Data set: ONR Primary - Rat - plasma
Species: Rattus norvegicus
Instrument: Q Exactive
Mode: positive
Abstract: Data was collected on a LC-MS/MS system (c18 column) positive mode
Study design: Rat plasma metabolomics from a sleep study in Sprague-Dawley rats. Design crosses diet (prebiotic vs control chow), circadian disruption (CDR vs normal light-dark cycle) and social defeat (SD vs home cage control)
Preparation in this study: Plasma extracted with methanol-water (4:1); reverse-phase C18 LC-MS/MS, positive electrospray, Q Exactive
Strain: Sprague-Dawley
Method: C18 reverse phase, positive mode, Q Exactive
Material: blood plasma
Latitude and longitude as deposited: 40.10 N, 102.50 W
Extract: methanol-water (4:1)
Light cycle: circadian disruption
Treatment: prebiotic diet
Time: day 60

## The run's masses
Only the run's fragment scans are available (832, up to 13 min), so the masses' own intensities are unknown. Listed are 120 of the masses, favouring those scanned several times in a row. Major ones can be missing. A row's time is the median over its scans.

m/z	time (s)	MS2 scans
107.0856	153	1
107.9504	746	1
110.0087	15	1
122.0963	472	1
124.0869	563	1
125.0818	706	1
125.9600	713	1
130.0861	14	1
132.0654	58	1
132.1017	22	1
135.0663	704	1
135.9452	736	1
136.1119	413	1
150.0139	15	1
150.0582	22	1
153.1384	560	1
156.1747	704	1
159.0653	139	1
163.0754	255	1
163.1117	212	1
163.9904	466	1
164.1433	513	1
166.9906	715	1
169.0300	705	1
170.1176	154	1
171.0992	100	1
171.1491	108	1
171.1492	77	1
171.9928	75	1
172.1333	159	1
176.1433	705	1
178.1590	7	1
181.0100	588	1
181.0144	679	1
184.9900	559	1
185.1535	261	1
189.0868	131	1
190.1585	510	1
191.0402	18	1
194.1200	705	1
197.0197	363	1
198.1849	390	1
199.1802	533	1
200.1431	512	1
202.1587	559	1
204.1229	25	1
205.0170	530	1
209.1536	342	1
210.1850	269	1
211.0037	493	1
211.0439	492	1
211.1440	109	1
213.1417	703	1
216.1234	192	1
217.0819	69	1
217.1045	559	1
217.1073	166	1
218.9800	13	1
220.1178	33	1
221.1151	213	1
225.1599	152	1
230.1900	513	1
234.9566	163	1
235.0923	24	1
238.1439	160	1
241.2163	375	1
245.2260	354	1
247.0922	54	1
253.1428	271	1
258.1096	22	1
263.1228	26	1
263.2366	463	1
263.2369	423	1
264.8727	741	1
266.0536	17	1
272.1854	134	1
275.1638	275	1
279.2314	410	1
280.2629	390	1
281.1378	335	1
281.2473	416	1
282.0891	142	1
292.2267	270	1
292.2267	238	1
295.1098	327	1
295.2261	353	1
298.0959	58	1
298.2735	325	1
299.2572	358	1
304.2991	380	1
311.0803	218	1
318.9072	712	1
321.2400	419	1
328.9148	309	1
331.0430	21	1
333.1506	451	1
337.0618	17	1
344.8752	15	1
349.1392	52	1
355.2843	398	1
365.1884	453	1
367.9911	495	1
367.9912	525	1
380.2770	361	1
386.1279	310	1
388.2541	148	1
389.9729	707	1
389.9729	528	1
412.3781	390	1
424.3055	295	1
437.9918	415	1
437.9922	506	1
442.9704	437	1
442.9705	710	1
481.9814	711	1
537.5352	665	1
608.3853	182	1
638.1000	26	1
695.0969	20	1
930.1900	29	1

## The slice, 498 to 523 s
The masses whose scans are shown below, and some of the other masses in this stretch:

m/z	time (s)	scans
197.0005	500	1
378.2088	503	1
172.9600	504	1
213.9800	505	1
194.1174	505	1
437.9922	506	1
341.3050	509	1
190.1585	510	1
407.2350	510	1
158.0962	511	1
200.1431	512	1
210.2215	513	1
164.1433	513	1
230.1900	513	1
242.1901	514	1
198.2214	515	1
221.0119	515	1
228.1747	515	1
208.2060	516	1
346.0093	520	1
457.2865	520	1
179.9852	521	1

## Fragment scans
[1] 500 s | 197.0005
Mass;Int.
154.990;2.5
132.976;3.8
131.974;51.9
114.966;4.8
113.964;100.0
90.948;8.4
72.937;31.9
Reads as inorganic or metal-containing ion.

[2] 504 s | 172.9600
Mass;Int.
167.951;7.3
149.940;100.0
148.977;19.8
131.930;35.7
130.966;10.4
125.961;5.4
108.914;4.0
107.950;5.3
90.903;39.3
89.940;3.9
Reads as inorganic or metal-containing ion.

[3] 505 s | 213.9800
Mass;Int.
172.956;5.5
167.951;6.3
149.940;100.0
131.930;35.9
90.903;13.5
Reads as inorganic or metal-containing ion.

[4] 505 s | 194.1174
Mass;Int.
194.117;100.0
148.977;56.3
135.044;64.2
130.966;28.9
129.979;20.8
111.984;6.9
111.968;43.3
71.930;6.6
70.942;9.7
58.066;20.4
Tentatively (4-carboxyphenyl)methyl-trimethylazanium, C[N+](C)(C)Cc1ccc(C(=O)O)cc1 (C11H16NO2, [M]+).

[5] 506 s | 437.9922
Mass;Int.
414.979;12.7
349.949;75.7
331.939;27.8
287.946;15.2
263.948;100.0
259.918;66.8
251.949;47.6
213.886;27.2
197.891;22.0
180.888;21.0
Reads as inorganic or metal-containing ion.

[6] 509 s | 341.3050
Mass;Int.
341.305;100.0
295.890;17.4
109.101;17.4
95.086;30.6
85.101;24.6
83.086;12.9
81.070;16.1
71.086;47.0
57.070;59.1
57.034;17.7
Probably MG 18:0, C21H42O4, as [M+H-H2O]+.
Annotated peaks:
  341.305 C21H41O3+ (precursor)
  109.101 C8H13+
  95.086 C7H11+
  85.101 C6H13+
  83.086 C6H11+
  81.070 C6H9+
  71.086 C5H11+
  57.070 C4H9+
  57.034 C3H5O+

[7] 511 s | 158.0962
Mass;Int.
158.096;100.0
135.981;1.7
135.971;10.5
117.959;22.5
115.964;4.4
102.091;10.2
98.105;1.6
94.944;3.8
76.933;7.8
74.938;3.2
Reads as inorganic or metal-containing ion.

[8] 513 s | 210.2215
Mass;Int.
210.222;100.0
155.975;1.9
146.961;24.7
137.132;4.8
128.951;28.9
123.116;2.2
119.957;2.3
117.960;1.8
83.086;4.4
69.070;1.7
Best ion formula, uncertain: C14H28N+. The call may need more than this one scan.

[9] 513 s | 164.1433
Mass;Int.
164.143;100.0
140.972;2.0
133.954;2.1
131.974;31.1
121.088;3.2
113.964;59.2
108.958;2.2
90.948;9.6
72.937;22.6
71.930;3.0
Reads as inorganic or metal-containing ion.

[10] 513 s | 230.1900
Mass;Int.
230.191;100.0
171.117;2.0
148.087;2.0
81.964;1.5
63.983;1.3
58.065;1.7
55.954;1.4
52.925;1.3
Best ion formula, uncertain: C16H24N+.

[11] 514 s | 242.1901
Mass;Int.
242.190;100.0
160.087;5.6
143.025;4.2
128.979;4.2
Best ion formula, uncertain: C17H24N+.

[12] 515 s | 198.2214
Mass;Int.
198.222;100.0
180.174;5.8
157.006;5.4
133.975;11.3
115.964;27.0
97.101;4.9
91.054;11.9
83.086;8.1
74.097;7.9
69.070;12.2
Best ion formula, uncertain: C13H28N+.

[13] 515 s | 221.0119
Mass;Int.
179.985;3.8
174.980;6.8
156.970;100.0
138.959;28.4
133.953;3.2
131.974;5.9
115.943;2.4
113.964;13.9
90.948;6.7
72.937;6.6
Reads as inorganic or metal-containing ion.

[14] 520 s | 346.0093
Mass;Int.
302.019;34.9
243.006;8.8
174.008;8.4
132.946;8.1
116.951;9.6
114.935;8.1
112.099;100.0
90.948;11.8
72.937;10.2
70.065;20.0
Probably not a sample metabolite as such: iron adduct ion, FeC10H14N2O8+.

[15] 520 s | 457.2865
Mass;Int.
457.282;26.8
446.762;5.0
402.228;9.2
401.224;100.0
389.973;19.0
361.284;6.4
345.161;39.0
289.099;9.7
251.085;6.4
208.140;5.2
Best ion formula, uncertain: C28H42O3P+.
Annotated peaks:
  457.282 C28H42O3P+ (precursor)
  401.224 C24H34O3P+ (C4H8 lost)
  345.161 C20H26O3P+ (C8H16 lost)
  289.099 C16H18O3P+ (C12H24 lost)
Structure candidates for C28H41O3P [M+H]+, most likely first:
  0.27 CC(C)(C)c1cc(C(C)(C)C)c2op(O)oc3c(C(C)(C)C)cc(C(C)(C)C)cc3c2c1
  0.73 not listed

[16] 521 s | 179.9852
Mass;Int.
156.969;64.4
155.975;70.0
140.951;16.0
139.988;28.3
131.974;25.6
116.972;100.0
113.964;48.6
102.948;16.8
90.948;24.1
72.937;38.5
Reads as inorganic or metal-containing ion.

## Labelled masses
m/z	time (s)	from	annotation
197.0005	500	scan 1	probably an inorganic or metal-containing ion
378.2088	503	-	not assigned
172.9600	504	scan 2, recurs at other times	probably an inorganic or metal-containing ion (perhaps background, or a peak's tail)
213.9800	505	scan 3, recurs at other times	probably an inorganic or metal-containing ion (perhaps background, or a peak's tail)
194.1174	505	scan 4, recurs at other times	tentatively (4-carboxyphenyl)methyl-trimethylazanium, C11H16NO2 [M]+, usually a lab contaminant (perhaps background, or a peak's tail)
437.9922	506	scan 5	probably an inorganic or metal-containing ion
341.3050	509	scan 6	likely MG 18:0, C21H42O4 [M+H-H2O]+
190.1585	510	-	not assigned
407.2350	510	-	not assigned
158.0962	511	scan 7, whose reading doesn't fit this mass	not assigned
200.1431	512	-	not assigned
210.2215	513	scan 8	tentatively C14H28N+
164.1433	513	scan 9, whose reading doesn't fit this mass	not assigned
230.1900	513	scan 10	tentatively C16H24N+
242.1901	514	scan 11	tentatively C17H24N+
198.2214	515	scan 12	tentatively C13H28N+
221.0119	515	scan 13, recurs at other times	probably an inorganic or metal-containing ion (perhaps background, or a peak's tail)
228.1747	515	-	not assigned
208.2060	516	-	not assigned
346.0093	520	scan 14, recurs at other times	probably an iron adduct ion (perhaps background, or a peak's tail)
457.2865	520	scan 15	tentatively C28H42O3P+
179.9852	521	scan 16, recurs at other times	probably an inorganic or metal-containing ion (perhaps background, or a peak's tail)